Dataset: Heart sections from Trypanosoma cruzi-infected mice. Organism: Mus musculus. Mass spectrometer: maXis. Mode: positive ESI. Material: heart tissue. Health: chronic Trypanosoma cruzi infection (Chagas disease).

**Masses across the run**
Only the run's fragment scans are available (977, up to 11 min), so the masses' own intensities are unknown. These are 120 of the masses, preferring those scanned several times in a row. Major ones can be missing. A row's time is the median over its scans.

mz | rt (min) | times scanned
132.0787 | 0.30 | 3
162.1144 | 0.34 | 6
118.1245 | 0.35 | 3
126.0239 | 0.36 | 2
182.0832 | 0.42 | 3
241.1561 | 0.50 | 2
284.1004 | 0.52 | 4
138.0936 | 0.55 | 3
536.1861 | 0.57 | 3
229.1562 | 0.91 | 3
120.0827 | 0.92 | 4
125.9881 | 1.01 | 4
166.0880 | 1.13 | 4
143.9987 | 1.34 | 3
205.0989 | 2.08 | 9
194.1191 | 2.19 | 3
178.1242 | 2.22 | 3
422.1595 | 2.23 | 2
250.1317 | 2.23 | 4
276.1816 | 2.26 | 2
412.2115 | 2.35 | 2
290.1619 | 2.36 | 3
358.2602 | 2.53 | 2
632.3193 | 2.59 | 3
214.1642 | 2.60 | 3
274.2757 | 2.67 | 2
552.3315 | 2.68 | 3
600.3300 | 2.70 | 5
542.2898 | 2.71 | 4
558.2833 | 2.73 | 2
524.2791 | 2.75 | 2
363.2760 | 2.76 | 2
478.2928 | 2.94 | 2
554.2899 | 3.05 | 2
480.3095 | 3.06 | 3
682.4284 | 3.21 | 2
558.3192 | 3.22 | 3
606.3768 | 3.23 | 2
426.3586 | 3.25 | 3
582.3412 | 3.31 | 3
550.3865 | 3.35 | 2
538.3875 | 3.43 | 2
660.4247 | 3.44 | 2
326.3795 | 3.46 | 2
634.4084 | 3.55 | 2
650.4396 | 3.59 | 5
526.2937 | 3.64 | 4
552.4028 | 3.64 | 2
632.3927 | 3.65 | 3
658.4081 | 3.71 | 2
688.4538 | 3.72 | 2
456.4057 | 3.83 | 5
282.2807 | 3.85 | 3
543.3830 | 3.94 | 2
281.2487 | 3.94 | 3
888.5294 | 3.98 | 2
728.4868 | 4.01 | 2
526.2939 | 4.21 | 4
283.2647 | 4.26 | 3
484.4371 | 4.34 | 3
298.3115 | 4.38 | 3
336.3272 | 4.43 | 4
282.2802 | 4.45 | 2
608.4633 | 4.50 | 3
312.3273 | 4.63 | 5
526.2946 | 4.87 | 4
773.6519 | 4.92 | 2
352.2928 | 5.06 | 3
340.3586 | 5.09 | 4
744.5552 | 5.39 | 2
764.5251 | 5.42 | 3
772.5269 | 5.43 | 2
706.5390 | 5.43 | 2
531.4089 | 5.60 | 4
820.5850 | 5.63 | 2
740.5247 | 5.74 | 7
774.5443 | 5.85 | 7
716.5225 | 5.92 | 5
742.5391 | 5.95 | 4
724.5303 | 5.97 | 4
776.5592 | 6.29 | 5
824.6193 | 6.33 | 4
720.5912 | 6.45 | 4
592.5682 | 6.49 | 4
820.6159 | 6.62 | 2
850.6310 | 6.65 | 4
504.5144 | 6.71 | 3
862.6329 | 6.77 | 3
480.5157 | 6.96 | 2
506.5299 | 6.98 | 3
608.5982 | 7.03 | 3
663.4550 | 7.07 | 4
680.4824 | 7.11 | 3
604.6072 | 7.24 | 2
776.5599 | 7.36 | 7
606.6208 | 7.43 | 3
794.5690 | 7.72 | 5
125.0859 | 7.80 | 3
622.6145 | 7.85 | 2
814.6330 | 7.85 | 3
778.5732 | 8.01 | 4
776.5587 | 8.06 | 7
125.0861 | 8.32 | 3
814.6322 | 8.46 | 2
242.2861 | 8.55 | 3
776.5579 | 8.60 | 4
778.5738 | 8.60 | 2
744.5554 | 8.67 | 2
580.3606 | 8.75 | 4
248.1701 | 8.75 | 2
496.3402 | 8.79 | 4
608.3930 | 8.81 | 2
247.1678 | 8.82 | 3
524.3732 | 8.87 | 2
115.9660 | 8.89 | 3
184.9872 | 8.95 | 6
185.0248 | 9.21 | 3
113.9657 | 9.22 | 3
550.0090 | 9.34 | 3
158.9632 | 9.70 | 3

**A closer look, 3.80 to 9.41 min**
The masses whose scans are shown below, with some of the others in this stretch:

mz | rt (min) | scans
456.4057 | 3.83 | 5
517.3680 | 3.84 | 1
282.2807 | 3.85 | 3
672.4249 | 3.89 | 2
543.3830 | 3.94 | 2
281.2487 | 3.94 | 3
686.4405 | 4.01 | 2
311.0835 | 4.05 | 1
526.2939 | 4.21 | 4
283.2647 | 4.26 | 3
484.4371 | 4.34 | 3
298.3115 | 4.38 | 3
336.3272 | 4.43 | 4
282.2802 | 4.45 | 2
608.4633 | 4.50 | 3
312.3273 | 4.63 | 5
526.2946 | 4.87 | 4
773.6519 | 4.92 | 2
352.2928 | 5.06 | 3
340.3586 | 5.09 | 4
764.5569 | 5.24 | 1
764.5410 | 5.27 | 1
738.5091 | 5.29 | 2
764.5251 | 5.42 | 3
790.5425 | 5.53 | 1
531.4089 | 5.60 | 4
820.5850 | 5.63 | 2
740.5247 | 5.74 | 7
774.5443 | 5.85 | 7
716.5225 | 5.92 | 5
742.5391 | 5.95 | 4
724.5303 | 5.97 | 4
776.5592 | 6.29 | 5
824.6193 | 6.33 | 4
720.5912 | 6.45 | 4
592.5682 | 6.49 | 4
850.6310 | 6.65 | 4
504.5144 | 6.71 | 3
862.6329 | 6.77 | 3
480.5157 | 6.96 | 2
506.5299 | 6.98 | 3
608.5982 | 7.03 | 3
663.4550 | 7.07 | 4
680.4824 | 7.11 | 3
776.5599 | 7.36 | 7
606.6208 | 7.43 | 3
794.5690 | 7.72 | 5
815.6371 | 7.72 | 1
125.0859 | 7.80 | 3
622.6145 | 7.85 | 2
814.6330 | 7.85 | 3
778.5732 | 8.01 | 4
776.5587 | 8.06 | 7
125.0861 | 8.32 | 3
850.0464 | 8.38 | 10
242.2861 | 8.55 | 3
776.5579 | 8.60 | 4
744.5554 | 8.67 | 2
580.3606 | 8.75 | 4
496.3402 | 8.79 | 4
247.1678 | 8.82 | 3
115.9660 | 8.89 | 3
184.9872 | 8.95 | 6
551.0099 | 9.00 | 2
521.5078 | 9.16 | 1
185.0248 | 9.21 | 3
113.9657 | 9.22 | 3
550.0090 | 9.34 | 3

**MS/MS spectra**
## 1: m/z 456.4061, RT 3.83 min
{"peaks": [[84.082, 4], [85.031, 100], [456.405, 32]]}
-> Best ion formula, uncertain: C27H54NO4+. This scan alone may not settle the call. Much of the strong signal is not assigned to this ion.

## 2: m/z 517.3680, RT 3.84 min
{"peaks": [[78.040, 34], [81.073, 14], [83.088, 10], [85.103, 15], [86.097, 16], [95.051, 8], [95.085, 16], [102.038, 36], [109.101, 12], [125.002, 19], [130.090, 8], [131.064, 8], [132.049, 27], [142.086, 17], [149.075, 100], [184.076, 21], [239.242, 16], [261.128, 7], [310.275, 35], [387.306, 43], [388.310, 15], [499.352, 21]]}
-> C27H53N2O5S+; most likely C27H52N2O5S as [M+H]+. No structure assigned.
Peak assignments:
- m/z 86.097 C5H12N+
- m/z 95.051 C6H7O+
- m/z 95.085 C7H11+
- m/z 102.038 C4H8NS+
- m/z 109.101 C8H13+
- m/z 131.064 C5H11N2S+
- m/z 132.049 C5H10NOS+
- m/z 142.086 C7H12NO2+
- m/z 149.075 C5H13N2OS+
- m/z 184.076 C12H10NO+
- m/z 310.275 C19H36NO2+
Chance of each structure for C27H52N2O5S [M+H]+:
- CCCCCCCCCCCCCCCC(=O)SCCNC(=O)CCNC(=O)C(O)C(C)(C)CO (in silico): 0.10
- other: 0.90

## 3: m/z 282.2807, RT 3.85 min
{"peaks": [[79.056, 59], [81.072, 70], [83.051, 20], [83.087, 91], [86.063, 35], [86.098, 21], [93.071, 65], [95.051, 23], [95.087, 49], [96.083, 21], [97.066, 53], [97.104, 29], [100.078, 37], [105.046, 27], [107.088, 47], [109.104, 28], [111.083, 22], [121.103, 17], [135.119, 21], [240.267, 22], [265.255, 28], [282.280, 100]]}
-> Ion formula C18H36NO+; adduct and structure open.
Peak assignments:
- m/z 79.056 C6H7+
- m/z 81.072 C6H9+
- m/z 83.087 C6H11+
- m/z 86.098 C5H12N+
- m/z 93.071 C7H9+
- m/z 95.087 C7H11+
- m/z 96.083 C6H10N+
- m/z 97.066 C6H9O+
- m/z 121.103 C9H13+
- m/z 135.119 C10H15+
- m/z 265.255 C18H33O+ loss of NH3
- m/z 282.280 C18H36NO+ (precursor)

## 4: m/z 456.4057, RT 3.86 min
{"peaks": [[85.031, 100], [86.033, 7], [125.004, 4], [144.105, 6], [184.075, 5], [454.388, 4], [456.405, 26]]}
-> Ion formula C27H54NO4+; adduct and structure open. This scan alone may not settle the call. Much of the strong signal is not assigned to this ion.

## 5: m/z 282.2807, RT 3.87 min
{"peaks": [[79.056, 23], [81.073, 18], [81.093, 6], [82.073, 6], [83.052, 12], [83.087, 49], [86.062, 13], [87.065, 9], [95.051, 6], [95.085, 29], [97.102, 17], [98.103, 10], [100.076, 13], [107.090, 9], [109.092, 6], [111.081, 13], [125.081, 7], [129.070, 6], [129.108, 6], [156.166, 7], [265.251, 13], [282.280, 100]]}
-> Best ion formula, uncertain: C18H36NO+.

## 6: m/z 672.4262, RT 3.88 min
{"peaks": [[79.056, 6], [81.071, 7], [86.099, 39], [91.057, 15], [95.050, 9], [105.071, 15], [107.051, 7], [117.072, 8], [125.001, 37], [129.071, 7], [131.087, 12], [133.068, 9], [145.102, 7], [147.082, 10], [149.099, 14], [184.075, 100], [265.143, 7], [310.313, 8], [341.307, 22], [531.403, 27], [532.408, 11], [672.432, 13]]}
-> Best ion formula, uncertain: C35H63NO9P+. Class: Glycerophospholipids.
Peak assignments:
- m/z 81.071 C6H9+
- m/z 95.050 C6H7O+
- m/z 105.071 C8H9+
- m/z 117.072 C9H9+
- m/z 129.071 C10H9+
- m/z 131.087 C10H11+
- m/z 145.102 C11H13+
- m/z 147.082 C10H11O+
- m/z 184.075 C5H15NO4P+
- m/z 310.313 C20H40NO+
- m/z 341.307 C21H41O3+
- m/z 531.403 C33H56O3P+
- m/z 672.432 C35H63NO9P+ (precursor)

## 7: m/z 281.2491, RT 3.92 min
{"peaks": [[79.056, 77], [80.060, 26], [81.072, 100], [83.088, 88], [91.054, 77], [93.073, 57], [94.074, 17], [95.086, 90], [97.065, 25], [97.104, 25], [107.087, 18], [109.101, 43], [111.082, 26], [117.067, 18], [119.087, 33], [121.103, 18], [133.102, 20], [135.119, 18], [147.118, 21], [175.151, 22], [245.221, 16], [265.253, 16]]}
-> Ion formula C18H33O2+; adduct and structure open.
Peak assignments:
- m/z 79.056 C6H7+
- m/z 91.054 C7H7+
- m/z 95.086 C7H11+
- m/z 97.065 C6H9O+
- m/z 107.087 C8H11+
- m/z 109.101 C8H13+
- m/z 111.082 C7H11O+
- m/z 119.087 C9H11+
- m/z 121.103 C9H13+
- m/z 133.102 C10H13+
- m/z 135.119 C10H15+
- m/z 147.118 C11H15+

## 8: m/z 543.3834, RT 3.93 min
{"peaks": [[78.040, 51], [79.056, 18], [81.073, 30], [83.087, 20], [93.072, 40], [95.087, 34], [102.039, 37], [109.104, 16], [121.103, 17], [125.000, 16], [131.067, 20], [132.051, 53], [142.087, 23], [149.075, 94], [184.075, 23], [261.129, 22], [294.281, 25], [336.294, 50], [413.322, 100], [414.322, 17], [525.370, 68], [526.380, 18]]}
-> C29H55N2O5S+; most likely C29H54N2O5S as [M+H]+. No structure assigned. This scan alone may not settle the call.
Peak assignments:
- m/z 83.087 C6H11+
- m/z 95.087 C7H11+
- m/z 102.039 C4H8NS+
- m/z 121.103 C9H13+
- m/z 142.087 C7H12NO2+
- m/z 149.075 C5H13N2OS+
- m/z 294.281 C19H36NO+
- m/z 336.294 C21H38NO2+

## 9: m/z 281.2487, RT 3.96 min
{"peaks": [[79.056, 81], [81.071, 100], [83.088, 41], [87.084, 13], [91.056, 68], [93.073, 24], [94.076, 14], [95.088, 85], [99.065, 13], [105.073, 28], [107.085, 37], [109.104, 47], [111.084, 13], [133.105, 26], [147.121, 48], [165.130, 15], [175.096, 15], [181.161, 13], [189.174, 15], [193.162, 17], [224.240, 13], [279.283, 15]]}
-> Ion formula C18H33O2+; adduct and structure open. Much of the strong signal is not assigned to this ion.

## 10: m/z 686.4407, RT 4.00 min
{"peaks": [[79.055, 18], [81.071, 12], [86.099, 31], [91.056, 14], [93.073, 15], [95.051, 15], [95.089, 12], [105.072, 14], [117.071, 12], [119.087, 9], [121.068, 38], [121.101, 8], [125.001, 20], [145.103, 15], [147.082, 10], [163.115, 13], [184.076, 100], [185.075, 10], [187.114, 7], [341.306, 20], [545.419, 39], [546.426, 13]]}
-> Best ion formula, uncertain: C36H65NO9P+. Class: Glycerophospholipids. This scan alone may not settle the call.
Peak assignments:
- m/z 79.055 C6H7+
- m/z 81.071 C6H9+
- m/z 91.056 C7H7+
- m/z 105.072 C8H9+
- m/z 117.071 C9H9+
- m/z 119.087 C9H11+
- m/z 121.101 C9H13+
- m/z 145.103 C11H13+
- m/z 147.082 C10H11O+
- m/z 187.114 C13H15O+
- m/z 341.306 C21H41O3+
- m/z 545.419 C34H58O3P+

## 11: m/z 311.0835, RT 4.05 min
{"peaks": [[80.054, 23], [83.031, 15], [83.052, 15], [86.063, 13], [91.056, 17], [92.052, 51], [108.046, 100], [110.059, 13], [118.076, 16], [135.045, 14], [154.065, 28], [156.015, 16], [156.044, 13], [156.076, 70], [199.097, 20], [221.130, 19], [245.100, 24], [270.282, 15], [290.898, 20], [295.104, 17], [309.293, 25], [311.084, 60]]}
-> [M+H]+ of C12H14N4O4S; best candidate, uncertain: Sulfadimethoxine, COc1cc(NS(=O)(=O)c2ccc(N)cc2)nc(OC)n1.

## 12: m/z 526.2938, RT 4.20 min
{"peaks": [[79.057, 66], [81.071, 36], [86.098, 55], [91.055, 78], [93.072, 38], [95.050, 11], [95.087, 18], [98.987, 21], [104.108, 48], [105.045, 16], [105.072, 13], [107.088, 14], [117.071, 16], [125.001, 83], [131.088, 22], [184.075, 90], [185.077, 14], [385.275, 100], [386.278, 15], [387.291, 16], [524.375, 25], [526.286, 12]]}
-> Ion formula C27H45NO7P+; adduct and structure open. Class: Glycerophospholipids. This scan alone may not settle the call.
Peak assignments:
- m/z 81.071 C6H9+
- m/z 86.098 C5H12N+
- m/z 91.055 C7H7+
- m/z 93.072 C7H9+
- m/z 95.050 C6H7O+
- m/z 95.087 C7H11+
- m/z 104.108 C5H14NO+
- m/z 107.088 C8H11+
- m/z 117.071 C9H9+
- m/z 184.075 C5H15NO4P+
- m/z 387.291 C25H39O3+

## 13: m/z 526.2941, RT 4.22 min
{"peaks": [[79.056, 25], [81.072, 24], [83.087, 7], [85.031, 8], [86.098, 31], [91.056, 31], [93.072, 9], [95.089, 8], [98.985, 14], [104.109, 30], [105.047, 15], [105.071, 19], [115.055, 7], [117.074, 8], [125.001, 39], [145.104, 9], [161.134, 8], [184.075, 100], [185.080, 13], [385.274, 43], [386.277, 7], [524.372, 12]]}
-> Best ion formula, uncertain: C27H45NO7P+.
Peak assignments:
- m/z 83.087 C6H11+
- m/z 86.098 C5H12N+
- m/z 98.985 H4O4P+
- m/z 104.109 C5H14NO+
- m/z 105.071 C8H9+
- m/z 115.055 C9H7+
- m/z 161.134 C12H17+
- m/z 184.075 C5H15NO4P+

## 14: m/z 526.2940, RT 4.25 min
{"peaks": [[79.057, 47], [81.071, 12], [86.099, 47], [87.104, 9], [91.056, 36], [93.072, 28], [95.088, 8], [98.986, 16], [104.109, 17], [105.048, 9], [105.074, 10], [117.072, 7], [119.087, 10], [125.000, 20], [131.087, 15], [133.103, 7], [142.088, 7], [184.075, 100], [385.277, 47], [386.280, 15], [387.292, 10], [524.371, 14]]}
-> Best ion formula, uncertain: C27H45NO7P+.
Peak assignments:
- m/z 81.071 C6H9+
- m/z 91.056 C7H7+
- m/z 98.986 H4O4P+
- m/z 117.072 C9H9+
- m/z 119.087 C9H11+
- m/z 131.087 C10H11+
- m/z 133.103 C10H13+
- m/z 142.088 C7H12NO2+
- m/z 184.075 C5H15NO4P+
- m/z 385.277 C25H37O3+
- m/z 387.292 C25H39O3+

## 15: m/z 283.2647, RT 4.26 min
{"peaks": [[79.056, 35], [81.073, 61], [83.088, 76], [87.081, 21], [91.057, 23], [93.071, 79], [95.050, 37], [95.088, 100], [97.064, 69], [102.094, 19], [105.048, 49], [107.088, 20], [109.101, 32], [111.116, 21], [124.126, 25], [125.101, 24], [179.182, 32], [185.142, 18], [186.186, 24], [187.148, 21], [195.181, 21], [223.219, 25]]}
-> Best ion formula, uncertain: C18H35O2+. Much of the strong signal is not assigned to this ion.

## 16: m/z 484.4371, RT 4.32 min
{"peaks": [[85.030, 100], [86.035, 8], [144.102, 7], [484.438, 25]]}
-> acylcarnitine; CAR 22:0; C29H57NO4; [M+H]+.
Peak assignments:
- m/z 85.030 C4H5O2+
- m/z 484.438 C29H58NO4+ (precursor)

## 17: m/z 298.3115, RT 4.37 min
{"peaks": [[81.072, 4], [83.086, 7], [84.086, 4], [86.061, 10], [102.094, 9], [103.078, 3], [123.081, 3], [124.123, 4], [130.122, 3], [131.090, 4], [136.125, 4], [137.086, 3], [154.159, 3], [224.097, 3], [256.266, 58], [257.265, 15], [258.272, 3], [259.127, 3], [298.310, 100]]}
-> C19H40NO+; most likely C19H39NO as [M+H]+. No structure assigned.
Peak assignments:
- m/z 81.072 C6H9+
- m/z 83.086 C6H11+
- m/z 86.061 C4H8NO+
- m/z 154.159 C10H20N+
- m/z 256.266 C16H34NO+ loss of C3H6
- m/z 298.310 C19H40NO+ (precursor)
Chance of each structure for C19H39NO [M+H]+:
- Hexadecanoic acid propylamide, CCCCCCCCCCCCCCCC(=O)NCCC: 0.19
- other: 0.81

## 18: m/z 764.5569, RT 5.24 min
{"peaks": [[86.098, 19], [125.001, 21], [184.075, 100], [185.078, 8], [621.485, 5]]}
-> Level 3: PC O-36:6 | C44H78NO7P | [M+H]+.
Peak assignments:
- m/z 86.098 C5H12N+
- m/z 184.075 C5H15NO4P+

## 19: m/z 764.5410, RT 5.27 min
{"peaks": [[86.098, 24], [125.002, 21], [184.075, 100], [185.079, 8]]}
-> Best ion formula, uncertain: C40H79NO10P+. Class: Glycerophospholipids.
Peak assignments:
- m/z 86.098 C5H12N+
- m/z 184.075 C5H15NO4P+

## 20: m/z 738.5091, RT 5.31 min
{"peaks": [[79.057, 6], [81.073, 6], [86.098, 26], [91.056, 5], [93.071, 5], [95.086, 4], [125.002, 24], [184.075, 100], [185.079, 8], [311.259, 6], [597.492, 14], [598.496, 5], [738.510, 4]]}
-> Ion formula C41H73NO8P+; adduct and structure open. Class: Glycerophospholipids.
Peak assignments:
- m/z 91.056 C7H7+
- m/z 93.071 C7H9+
- m/z 95.086 C7H11+
- m/z 184.075 C5H15NO4P+
- m/z 311.259 C19H35O3+
- m/z 597.492 C39H65O4+
- m/z 738.510 C41H73NO8P+ (precursor)

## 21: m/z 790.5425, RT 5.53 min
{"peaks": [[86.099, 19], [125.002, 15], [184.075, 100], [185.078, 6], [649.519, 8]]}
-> Ion formula C45H77NO8P+; adduct and structure open. Class: Glycerophospholipids.
Peak assignments:
- m/z 184.075 C5H15NO4P+

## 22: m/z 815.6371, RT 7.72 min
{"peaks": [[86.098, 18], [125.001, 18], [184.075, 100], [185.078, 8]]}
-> Likely the lipid PC 38:2 (C46H88NO8P, [M+H]+). What was isolated is the M+1 isotope of that ion.

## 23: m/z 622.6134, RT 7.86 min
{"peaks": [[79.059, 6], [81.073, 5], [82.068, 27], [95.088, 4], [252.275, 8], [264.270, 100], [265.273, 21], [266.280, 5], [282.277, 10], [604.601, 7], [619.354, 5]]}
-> C40H80NO3+; most likely C40H79NO3 as [M+H]+. No structure assigned. Class: Sphingolipids. This scan alone may not settle the call.
Peak assignments:
- m/z 264.270 C18H34N+

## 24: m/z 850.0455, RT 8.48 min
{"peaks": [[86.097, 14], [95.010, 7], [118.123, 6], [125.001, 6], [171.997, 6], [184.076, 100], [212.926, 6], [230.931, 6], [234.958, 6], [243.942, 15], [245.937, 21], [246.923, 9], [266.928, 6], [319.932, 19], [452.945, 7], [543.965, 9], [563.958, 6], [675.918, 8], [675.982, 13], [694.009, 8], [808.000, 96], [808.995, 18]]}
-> Neutral losses: C3H6 to 808.000. Fragments with one fitting formula: 118.123 C6H16NO+, 86.097 C5H12N+.

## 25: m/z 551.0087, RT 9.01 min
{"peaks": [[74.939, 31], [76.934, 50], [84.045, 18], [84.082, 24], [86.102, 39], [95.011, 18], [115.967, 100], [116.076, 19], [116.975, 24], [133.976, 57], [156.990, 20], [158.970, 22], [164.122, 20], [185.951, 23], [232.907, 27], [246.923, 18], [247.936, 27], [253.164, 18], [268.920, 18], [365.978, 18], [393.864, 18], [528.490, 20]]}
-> Fragments with one fitting formula: 84.082 C5H10N+, 84.045 C4H6NO+. Commonly read as 84.082 (lysine or pipecolate immonium), 84.045 (glutamate or glutamine fragment), though other structures fit.

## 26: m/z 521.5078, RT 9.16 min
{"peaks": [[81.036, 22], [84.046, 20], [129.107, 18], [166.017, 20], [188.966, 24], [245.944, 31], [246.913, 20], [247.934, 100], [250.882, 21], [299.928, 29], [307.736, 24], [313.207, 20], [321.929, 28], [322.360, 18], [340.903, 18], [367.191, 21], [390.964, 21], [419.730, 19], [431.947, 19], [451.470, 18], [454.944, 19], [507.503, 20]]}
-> Fragments with one fitting formula: 84.046 C4H6NO+. Commonly read as 84.046 (glutamate or glutamine fragment), though other structures fit.

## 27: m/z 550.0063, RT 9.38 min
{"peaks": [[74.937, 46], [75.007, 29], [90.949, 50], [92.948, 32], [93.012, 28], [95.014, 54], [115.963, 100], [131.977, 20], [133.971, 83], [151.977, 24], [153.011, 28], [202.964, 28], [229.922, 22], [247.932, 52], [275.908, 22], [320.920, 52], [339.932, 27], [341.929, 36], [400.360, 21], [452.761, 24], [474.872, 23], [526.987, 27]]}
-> Fragments with one fitting formula: 95.014 C5H3O2+, 75.007 C2H3O3+.

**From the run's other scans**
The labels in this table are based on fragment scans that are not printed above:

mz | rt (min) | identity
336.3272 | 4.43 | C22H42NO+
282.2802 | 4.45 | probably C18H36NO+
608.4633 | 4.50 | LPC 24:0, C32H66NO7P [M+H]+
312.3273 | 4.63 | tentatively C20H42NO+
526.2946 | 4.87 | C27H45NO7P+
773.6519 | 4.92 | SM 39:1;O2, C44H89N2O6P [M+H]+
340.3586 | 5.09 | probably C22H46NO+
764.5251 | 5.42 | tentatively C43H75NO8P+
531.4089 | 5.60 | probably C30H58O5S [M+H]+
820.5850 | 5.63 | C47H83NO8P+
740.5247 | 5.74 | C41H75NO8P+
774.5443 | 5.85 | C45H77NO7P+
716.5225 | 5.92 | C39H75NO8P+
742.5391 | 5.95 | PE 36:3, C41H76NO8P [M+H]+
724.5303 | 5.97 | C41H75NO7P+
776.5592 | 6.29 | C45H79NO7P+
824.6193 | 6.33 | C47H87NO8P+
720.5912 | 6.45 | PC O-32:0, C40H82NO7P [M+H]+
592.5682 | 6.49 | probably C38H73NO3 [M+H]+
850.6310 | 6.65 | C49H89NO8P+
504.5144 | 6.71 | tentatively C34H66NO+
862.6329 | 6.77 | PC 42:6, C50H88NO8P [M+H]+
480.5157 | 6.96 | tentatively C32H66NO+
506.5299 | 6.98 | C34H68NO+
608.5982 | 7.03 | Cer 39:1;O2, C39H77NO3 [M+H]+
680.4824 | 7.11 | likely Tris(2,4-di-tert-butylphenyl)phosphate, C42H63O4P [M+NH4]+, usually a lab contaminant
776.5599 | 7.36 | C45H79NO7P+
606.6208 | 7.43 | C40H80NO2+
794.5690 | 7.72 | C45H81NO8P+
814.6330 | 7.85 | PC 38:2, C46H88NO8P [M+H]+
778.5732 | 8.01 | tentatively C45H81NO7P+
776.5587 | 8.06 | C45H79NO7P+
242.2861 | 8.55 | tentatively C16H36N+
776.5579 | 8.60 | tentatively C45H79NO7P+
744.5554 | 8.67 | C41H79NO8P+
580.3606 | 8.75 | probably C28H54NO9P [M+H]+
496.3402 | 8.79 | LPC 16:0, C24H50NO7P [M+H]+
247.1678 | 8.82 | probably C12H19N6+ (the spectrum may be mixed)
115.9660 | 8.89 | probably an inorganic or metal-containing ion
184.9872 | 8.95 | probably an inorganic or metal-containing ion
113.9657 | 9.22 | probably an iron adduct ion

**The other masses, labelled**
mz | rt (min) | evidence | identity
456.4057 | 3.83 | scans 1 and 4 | tentatively C27H54NO4+ (the spectrum may be mixed)
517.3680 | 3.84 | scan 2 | probably C27H52N2O5S [M+H]+
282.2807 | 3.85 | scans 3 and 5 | C18H36NO+
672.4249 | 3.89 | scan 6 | tentatively C35H63NO9P+
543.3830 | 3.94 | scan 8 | probably C29H54N2O5S [M+H]+
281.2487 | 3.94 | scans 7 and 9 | C18H33O2+
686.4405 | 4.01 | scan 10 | tentatively C36H65NO9P+
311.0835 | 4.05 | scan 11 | tentatively Sulfadimethoxine, C12H14N4O4S [M+H]+, often an added standard
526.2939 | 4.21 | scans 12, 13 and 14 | probably C27H45NO7P+
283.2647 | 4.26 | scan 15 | tentatively C18H35O2+ (the spectrum may be mixed)
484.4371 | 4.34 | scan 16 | CAR 22:0, C29H57NO4 [M+H]+
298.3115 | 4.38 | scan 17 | probably C19H39NO [M+H]+
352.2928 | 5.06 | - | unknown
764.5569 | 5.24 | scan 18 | PC O-36:6, C44H78NO7P [M+H]+
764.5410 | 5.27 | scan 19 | tentatively C40H79NO10P+
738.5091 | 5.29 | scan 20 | C41H73NO8P+
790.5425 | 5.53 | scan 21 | C45H77NO8P+
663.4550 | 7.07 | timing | probably [M+H]+ of the molecule that gives 680.4824 (likely Tris(2,4-di-tert-butylphenyl)phosphate), usually a lab contaminant
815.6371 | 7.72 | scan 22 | perhaps an isotope peak of C46H89NO8P+
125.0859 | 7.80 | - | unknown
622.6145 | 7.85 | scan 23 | probably C40H79NO3 [M+H]+
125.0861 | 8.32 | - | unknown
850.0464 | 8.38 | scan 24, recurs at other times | unknown (perhaps background, or a peak's tail)
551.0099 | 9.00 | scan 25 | unknown
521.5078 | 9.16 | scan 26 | unknown
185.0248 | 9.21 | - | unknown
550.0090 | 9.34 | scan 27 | unknown

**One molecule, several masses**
- At 7.11 min, 2 masses probably come from one molecule, likely Tris(2,4-di-tert-butylphenyl)phosphate (C42H63O4P), usually a lab contaminant: 680.4824 [M+NH4]+ and 663.4550 [M+H]+.